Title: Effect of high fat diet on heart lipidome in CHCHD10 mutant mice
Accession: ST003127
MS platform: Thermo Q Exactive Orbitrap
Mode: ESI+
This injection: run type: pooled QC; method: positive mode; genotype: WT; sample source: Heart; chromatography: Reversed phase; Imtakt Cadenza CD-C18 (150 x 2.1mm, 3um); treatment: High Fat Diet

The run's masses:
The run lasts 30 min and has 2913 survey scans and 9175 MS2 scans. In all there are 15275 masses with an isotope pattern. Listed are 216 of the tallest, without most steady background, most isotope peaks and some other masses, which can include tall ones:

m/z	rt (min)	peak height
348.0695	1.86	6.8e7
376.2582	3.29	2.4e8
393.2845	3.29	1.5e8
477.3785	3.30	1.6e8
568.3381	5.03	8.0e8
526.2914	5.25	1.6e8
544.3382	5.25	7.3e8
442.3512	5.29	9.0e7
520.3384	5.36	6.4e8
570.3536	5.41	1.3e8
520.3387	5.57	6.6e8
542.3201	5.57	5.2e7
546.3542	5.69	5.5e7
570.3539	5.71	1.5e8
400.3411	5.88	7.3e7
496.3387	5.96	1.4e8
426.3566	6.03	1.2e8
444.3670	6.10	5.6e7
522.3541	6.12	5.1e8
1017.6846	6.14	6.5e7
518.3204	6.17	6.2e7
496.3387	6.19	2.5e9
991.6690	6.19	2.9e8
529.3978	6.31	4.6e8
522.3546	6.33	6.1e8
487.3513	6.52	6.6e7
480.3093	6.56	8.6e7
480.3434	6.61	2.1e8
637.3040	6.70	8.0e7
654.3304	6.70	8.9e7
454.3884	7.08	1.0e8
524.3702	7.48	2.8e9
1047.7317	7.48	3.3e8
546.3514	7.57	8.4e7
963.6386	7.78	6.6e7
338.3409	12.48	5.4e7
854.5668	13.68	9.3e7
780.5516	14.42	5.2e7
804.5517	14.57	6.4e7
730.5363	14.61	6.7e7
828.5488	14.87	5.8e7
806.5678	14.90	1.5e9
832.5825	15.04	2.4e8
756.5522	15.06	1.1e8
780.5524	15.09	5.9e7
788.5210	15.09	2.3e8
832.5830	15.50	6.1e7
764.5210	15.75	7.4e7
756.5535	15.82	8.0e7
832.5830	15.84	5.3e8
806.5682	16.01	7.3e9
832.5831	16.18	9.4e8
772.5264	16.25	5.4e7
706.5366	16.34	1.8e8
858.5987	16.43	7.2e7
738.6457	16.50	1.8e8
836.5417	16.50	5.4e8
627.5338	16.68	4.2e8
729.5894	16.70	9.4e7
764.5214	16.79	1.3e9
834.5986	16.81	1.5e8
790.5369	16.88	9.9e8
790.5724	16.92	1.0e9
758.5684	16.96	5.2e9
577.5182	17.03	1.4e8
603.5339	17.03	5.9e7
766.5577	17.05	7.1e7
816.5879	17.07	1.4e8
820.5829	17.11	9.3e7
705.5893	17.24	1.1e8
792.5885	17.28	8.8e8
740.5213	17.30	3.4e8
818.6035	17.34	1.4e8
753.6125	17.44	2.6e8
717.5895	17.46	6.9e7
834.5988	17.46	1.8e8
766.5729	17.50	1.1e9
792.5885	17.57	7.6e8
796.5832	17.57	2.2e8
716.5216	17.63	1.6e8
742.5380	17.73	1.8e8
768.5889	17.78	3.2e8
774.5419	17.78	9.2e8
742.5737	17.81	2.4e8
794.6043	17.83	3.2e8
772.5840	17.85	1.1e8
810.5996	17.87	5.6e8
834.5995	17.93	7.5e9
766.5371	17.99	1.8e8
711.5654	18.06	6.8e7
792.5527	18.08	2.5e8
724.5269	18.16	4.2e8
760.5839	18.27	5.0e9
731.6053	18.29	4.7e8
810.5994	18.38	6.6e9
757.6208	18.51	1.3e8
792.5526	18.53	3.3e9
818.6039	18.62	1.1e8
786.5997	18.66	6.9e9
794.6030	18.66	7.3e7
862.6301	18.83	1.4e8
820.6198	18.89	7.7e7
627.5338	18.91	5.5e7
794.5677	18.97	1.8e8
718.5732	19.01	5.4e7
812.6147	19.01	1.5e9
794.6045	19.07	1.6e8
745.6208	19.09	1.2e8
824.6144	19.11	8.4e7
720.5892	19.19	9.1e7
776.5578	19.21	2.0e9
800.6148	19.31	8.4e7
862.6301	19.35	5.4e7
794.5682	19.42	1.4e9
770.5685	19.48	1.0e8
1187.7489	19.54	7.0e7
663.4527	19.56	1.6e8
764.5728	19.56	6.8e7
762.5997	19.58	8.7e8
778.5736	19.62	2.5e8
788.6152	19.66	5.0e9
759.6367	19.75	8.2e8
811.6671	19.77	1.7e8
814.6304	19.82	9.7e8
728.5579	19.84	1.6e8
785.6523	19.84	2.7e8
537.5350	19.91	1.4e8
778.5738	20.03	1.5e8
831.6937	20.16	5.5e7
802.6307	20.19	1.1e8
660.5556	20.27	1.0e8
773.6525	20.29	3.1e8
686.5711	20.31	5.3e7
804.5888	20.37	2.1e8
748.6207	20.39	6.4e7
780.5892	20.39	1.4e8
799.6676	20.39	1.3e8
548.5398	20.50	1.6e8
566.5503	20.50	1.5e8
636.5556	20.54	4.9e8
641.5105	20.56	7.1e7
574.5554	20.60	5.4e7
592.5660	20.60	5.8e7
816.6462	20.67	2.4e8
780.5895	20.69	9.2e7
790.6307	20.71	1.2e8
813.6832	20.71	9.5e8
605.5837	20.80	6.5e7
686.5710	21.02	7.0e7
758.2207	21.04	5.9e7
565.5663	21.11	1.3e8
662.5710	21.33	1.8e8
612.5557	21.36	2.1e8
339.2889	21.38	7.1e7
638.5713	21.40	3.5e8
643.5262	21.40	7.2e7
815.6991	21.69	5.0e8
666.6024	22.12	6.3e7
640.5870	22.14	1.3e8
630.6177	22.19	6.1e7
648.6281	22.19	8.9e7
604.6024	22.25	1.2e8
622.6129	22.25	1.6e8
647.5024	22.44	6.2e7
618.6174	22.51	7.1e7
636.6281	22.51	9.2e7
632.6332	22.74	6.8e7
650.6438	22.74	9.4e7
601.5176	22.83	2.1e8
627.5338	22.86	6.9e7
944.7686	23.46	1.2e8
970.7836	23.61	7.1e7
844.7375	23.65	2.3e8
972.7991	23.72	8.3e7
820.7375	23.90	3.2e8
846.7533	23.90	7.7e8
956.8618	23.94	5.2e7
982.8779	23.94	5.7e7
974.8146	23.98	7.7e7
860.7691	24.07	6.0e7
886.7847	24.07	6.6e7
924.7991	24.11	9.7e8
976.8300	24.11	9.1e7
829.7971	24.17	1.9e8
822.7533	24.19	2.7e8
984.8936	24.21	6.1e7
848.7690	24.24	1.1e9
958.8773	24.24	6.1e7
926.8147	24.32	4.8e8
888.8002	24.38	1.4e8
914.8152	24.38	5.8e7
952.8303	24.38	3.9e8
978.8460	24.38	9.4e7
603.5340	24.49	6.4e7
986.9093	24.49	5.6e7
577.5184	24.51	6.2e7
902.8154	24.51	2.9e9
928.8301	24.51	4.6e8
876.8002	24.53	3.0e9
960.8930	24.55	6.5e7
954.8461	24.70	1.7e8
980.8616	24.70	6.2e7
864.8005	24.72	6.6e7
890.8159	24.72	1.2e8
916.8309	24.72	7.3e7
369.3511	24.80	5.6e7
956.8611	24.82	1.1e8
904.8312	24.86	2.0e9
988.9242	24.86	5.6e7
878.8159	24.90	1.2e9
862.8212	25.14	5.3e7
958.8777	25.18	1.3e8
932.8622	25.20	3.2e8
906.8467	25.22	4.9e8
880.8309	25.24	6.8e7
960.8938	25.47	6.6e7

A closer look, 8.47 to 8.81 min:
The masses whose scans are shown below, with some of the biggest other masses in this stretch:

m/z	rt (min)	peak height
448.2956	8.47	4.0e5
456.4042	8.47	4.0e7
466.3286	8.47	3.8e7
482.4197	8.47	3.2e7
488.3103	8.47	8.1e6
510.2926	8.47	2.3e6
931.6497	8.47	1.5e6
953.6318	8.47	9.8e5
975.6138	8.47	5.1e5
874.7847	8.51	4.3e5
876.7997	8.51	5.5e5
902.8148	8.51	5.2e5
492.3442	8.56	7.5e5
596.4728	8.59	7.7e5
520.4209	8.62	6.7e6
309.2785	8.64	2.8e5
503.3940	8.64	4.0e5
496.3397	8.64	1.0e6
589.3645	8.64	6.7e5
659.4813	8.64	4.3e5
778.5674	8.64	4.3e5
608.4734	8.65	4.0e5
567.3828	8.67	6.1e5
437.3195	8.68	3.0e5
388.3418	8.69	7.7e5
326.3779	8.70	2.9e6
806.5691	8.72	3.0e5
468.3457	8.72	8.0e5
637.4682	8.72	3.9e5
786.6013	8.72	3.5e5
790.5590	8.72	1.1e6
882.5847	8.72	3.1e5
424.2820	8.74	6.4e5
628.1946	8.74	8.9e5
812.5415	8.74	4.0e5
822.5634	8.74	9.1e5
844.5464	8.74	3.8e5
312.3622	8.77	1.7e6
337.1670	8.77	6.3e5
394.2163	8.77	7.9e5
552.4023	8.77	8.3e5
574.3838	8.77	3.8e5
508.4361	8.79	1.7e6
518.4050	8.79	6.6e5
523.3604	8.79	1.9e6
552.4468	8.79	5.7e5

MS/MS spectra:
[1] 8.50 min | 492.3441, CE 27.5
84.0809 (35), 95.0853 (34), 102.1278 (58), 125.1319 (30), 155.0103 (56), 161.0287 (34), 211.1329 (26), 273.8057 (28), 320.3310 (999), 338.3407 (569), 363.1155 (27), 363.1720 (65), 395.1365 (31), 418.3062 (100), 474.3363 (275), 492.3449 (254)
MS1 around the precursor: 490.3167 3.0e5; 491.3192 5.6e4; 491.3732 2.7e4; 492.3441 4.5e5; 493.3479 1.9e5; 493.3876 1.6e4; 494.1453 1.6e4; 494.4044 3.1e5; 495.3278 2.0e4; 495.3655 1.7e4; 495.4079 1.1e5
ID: Lipid LPE O-20:2 (C25H50NO6P, [M+H]+); chains and positions are not fixed.
Assigned peaks: m/z 102.1278 C6H16N+ | m/z 155.0103 C3H8O5P+ | m/z 320.3310 C22H42N+ | m/z 338.3407 C22H44NO+ | m/z 418.3062 C22H45NO4P+ | m/z 492.3449 C25H51NO6P+ precursor

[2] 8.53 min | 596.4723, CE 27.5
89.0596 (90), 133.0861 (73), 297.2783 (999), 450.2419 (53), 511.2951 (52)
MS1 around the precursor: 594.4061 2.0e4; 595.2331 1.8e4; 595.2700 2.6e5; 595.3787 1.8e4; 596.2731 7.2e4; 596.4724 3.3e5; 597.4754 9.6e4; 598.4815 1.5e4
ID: Likely formula C31H62O9 ([M+NH4]+, ion C31H66NO9+). Likely class: Fatty Acyls.
Assigned peaks: m/z 297.2783 C19H37O2+
Chance of each structure for C31H62O9 [M+NH4]+: CCCCCCCCCCCCCCCCC(=O)OCCOCCOCCOCCOCCOCCOCCO (in silico): 0.20 | something else: 0.80

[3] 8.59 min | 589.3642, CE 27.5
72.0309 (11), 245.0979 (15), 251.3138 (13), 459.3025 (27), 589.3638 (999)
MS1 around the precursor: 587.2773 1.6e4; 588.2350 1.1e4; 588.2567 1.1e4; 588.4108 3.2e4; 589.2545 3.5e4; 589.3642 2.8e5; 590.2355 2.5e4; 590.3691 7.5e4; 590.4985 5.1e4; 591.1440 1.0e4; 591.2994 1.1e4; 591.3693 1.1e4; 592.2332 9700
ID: Likely formula C31H54N2O5S ([M+Na]+, ion C31H54N2NaO5S+). Likely class: Fatty Acyls. Another ion of the same compound would help confirm this.
Assigned peaks: m/z 245.0979 C13H18NaOS+ | m/z 589.3638 C31H54N2NaO5S+ precursor

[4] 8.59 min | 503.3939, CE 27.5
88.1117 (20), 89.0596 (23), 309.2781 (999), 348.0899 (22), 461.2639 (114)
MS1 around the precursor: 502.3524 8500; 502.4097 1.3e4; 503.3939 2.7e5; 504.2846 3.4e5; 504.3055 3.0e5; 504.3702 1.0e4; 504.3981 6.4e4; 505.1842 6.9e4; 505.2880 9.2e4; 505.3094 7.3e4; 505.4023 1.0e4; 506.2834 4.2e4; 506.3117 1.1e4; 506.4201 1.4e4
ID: Ion formula probably C28H55O7+. Another ion of the same compound would help confirm this.
Assigned peaks: m/z 309.2781 C20H37O2+

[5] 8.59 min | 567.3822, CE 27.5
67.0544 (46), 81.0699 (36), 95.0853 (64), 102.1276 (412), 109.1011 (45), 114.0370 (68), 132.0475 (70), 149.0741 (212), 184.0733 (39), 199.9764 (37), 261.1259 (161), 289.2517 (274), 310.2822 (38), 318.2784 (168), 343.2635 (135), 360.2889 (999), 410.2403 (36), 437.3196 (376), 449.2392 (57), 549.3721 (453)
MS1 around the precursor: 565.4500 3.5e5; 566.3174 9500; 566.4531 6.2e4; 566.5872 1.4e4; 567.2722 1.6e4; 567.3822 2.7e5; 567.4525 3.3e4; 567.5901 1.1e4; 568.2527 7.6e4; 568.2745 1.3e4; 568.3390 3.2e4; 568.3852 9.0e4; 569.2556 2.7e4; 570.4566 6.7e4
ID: Comes out with scan 3, and together they fit one molecule, C31H54N2O5S, as [M+Na]+ there and [M+H]+ here. So this ion is probably C31H55N2O5S+.
Assigned peaks: m/z 67.0544 C5H7+ | m/z 95.0853 C7H11+ | m/z 102.1276 C6H16N+ | m/z 109.1011 C8H13+ | m/z 114.0370 C5H8NS+ | m/z 132.0475 C5H10NOS+ | m/z 149.0741 C5H13N2OS+ | m/z 261.1259 C11H21N2O3S+ | m/z 289.2517 C20H33O+ | m/z 318.2784 C21H36NO+ | m/z 343.2635 C23H35O2+ | m/z 360.2889 C23H38NO2+ | m/z 437.3196 C25H45N2O2S+ | m/z 549.3721 C31H53N2O4S+
Chance of each structure for C31H54N2O5S [M+H]+: CCCCCC=CCC=CCC=CCCCCCCC(=O)SCCNC(=O)CCNC(=O)C(O)C(C)(C)CO (in silico): 0.16 | something else: 0.84

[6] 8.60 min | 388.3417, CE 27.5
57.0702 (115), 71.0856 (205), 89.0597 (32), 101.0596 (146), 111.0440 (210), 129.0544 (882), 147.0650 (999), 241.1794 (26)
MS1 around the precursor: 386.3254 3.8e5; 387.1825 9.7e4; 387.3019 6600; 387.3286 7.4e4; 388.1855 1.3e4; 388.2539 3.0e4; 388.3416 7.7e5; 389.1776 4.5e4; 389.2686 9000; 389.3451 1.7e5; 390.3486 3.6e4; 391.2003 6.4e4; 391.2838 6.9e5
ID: The ion is C22H46NO4+. Likely class: Fatty Acyls.
Assigned peaks: m/z 57.0702 C4H9+ | m/z 71.0856 C5H11+ | m/z 101.0596 C5H9O2+ | m/z 111.0440 C6H7O2+ | m/z 129.0544 C6H9O3+ | m/z 147.0650 C6H11O4+

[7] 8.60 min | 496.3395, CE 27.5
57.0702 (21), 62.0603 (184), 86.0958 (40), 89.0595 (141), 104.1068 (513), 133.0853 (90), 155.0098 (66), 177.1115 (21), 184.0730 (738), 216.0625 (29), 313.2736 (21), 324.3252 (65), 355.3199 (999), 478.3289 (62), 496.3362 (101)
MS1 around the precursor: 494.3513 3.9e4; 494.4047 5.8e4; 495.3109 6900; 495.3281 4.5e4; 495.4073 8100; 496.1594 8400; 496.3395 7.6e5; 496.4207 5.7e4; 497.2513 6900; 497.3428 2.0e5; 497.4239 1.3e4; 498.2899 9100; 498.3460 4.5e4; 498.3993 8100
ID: The ion is C24H51NO7P+. Likely class: Glycerophospholipids.
Assigned peaks: m/z 62.0603 C2H8NO+ | m/z 86.0958 C5H12N+ | m/z 104.1068 C5H14NO+ | m/z 155.0098 C3H8O5P+ | m/z 324.3252 C21H42NO+ | m/z 355.3199 C22H43O3+ | m/z 478.3289 C24H49NO6P+ | m/z 496.3362 C24H51NO7P+ precursor

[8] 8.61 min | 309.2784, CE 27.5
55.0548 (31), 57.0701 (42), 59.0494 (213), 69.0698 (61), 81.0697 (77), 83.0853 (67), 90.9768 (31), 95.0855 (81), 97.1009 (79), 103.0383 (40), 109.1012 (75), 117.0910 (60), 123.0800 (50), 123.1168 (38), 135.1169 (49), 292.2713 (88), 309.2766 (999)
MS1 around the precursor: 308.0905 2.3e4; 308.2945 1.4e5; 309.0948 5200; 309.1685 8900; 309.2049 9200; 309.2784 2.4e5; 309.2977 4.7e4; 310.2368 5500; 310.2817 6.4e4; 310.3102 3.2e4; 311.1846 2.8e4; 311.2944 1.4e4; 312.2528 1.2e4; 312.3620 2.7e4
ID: Elutes with scan 4, whose fragments include this mass, so it may be a piece broken off in the ion source. Going by this scan only: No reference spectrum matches. No formula scored well. Fragments with one fitting formula: 135.1169 C10H15+, 123.1168 C9H15+, 117.0910 C6H13O2+, 109.1012 C8H13+, 103.0383 C4H7O3+, 97.1009 C7H13+, 95.0855 C7H11+, 83.0853 C6H11+, 81.0697 C6H9+, 69.0698 C5H9+, 59.0494 C3H7O+, 57.0701 C4H9+, 55.0548 C4H7+.

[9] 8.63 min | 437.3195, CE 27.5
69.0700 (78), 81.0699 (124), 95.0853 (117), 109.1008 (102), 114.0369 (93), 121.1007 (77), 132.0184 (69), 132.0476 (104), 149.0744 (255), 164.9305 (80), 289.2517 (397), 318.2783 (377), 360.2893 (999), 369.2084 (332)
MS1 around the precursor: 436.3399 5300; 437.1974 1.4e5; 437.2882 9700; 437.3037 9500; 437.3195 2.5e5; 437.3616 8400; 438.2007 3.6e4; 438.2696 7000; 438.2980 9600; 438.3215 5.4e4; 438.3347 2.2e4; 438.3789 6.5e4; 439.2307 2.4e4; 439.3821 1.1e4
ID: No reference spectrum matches. Candidate ion formulas, none certain: C25H45N2O2S+, score 0.15. Fragments with one fitting formula: 121.1007 C9H13+, 109.1008 C8H13+, 95.0853 C7H11+, 81.0699 C6H9+, 69.0700 C5H9+.

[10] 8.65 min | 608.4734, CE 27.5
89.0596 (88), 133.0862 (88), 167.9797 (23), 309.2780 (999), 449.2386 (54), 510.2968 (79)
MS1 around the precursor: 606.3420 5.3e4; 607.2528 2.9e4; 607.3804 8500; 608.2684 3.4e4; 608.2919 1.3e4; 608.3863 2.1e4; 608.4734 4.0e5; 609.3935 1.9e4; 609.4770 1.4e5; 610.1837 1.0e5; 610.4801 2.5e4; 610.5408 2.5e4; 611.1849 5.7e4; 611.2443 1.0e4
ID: Likely formula C32H62O9 ([M+NH4]+, ion C32H66NO9+). Likely class: Fatty Acyls.
Assigned peaks: m/z 309.2780 C20H37O2+
Chance of each structure for C32H62O9 [M+NH4]+: CCCCCCCCC=CCCCCCCCC(=O)OCCOCCOCCOCCOCCOCCOCCO (in silico): 0.21 | something else: 0.79

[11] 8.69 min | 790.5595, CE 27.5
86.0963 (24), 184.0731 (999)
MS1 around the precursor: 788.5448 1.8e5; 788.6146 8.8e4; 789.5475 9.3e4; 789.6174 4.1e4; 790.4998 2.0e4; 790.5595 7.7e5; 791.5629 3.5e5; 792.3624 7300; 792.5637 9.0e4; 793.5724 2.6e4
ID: Likely formula C42H80NO10P ([M+H]+, ion C42H81NO10P+). Likely class: Glycerophospholipids.

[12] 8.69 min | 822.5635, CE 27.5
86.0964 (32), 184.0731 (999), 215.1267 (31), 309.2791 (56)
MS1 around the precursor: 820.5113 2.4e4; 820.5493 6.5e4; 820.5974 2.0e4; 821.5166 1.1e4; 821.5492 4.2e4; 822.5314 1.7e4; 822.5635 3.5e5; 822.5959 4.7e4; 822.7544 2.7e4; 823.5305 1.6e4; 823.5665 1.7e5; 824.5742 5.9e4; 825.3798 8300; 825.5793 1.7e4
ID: Probably PC 38:6;O, C46H80NO9P, as [M+H]+.
Assigned peaks: m/z 309.2791 C20H37O2+

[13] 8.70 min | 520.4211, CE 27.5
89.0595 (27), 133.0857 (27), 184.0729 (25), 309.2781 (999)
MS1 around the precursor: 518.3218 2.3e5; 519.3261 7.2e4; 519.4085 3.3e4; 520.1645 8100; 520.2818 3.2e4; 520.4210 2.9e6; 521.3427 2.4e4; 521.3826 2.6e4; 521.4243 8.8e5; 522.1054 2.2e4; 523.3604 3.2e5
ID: Likely formula C28H54O7 ([M+NH4]+, ion C28H58NO7+). Some main peaks are unassigned, so the spectrum may be mixed.

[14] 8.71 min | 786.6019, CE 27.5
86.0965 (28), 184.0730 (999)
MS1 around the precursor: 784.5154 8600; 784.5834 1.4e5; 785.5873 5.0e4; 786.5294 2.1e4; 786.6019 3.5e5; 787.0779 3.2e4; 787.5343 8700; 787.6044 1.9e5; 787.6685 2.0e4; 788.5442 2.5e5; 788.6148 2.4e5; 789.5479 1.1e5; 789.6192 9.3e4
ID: PC 36:2, C44H84NO8P, [M+H]+; phosphatidylcholine by its class-specific fragments.

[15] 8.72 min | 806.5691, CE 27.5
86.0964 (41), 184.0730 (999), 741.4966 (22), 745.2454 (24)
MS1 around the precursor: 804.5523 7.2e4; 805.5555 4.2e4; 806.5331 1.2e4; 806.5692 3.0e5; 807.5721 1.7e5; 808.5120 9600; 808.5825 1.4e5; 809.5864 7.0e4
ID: The ion is C46H81NO8P+. Likely class: Glycerophospholipids.
Assigned peaks: m/z 86.0964 C5H12N+

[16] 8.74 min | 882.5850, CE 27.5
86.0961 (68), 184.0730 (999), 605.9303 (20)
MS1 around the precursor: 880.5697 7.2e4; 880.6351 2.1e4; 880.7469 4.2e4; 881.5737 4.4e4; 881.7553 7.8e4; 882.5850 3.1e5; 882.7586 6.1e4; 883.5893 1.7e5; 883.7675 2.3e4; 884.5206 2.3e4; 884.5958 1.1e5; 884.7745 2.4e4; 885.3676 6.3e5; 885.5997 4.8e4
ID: Ion formula probably C48H85NO11P+.
Assigned peaks: m/z 86.0961 C5H12N+

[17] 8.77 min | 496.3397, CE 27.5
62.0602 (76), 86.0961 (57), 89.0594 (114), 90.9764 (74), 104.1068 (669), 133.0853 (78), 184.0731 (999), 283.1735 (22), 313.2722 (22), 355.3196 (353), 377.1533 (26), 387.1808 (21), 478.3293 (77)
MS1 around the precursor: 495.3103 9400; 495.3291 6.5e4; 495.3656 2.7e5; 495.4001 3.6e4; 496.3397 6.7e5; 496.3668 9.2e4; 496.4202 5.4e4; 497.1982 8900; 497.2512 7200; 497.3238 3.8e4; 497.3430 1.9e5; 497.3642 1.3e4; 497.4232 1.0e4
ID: The ion is C24H51NO7P+. Likely class: Glycerophospholipids.
Assigned peaks: m/z 62.0602 C2H8NO+ | m/z 86.0961 C5H12N+ | m/z 104.1068 C5H14NO+ | m/z 355.3196 C22H43O3+ | m/z 478.3293 C24H49NO6P+

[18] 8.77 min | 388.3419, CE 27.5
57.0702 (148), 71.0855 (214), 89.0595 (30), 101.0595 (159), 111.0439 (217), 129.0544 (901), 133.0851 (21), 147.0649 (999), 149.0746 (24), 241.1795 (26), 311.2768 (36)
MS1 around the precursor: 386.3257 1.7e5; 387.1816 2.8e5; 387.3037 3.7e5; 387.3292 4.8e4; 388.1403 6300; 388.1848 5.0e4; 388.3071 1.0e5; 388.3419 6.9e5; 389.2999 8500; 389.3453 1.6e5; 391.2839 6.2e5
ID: The ion is C22H46NO4+. Likely class: Fatty Acyls.
Assigned peaks: m/z 57.0702 C4H9+ | m/z 71.0855 C5H11+ | m/z 101.0595 C5H9O2+ | m/z 111.0439 C6H7O2+ | m/z 129.0544 C6H9O3+ | m/z 147.0649 C6H11O4+

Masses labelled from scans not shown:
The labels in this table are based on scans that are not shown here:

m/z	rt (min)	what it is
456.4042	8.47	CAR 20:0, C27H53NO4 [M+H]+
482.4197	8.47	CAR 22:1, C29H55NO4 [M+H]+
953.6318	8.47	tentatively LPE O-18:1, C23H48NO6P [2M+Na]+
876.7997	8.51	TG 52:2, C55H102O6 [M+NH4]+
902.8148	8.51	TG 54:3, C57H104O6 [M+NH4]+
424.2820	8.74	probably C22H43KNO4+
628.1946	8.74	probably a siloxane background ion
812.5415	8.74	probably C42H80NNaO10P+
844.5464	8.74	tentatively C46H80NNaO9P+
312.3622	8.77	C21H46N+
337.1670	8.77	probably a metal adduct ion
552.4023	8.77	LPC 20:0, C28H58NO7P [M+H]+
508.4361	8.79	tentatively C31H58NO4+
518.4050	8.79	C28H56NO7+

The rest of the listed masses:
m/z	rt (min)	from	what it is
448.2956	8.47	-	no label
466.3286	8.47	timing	probably [M+H]+ of the molecule that gives 953.6318 (tentatively LPE O-18:1)
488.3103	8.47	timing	probably [M+Na]+ of the molecule that gives 953.6318 (tentatively LPE O-18:1)
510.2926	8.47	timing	probably [M+2Na-H]+ of the molecule that gives 953.6318 (tentatively LPE O-18:1)
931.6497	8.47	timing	probably [2M+H]+ of the molecule that gives 953.6318 (tentatively LPE O-18:1)
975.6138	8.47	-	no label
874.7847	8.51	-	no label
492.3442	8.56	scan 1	LPE O-20:2, C25H50NO6P [M+H]+
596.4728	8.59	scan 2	probably C31H62O9 [M+NH4]+
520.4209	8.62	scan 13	probably C28H54O7 [M+NH4]+ (the spectrum may be mixed), in a PEG-type series, so probably a contaminant
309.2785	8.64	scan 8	no label
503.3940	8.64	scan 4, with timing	probably [M+H]+ of the molecule that gives 520.4209 (C28H54O7), in a PEG-type series, so probably a contaminant
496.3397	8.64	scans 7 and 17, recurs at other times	C24H51NO7P+ (perhaps background, or a peak's tail)
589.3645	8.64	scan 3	probably C31H54N2O5S [M+Na]+
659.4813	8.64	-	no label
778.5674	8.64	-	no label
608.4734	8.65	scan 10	probably C32H62O9 [M+NH4]+
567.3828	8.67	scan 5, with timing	probably [M+H]+ of the molecule that gives 589.3645 (C31H54N2O5S)
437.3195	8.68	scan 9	no label
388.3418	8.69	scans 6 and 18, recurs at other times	C22H46NO4+ (perhaps background, or a peak's tail)
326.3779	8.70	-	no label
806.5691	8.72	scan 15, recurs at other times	C46H81NO8P+ (perhaps background, or a peak's tail)
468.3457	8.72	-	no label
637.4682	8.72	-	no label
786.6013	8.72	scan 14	PC 36:2, C44H84NO8P [M+H]+
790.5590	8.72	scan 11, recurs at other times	probably C42H80NO10P [M+H]+ (perhaps background, or a peak's tail)
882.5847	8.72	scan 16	tentatively C48H85NO11P+
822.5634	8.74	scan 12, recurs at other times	likely PC 38:6;O, C46H80NO9P [M+H]+ (perhaps background, or a peak's tail)
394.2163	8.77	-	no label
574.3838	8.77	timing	probably [M+Na]+ of the molecule that gives 552.4023 (LPC 20:0)
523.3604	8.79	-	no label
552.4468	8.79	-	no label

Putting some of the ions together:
- At 8.47 min, 5 masses probably come from one molecule, tentatively LPE O-18:1 (C23H48NO6P): 953.6318 [2M+Na]+, 466.3286 [M+H]+, 488.3103 [M+Na]+, 510.2926 [M+2Na-H]+ and 931.6497 [2M+H]+.
- At 8.62 min, 2 masses probably come from one molecule, C28H54O7, in a PEG-type series, so probably a contaminant: 520.4209 [M+NH4]+ and 503.3940 [M+H]+.
- At 8.64 min, 2 masses probably come from one molecule, C31H54N2O5S: 589.3645 [M+Na]+ and 567.3828 [M+H]+.
- At 8.77 min, 2 masses probably come from one molecule, LPC 20:0 (C28H58NO7P): 552.4023 [M+H]+ and 574.3838 [M+Na]+.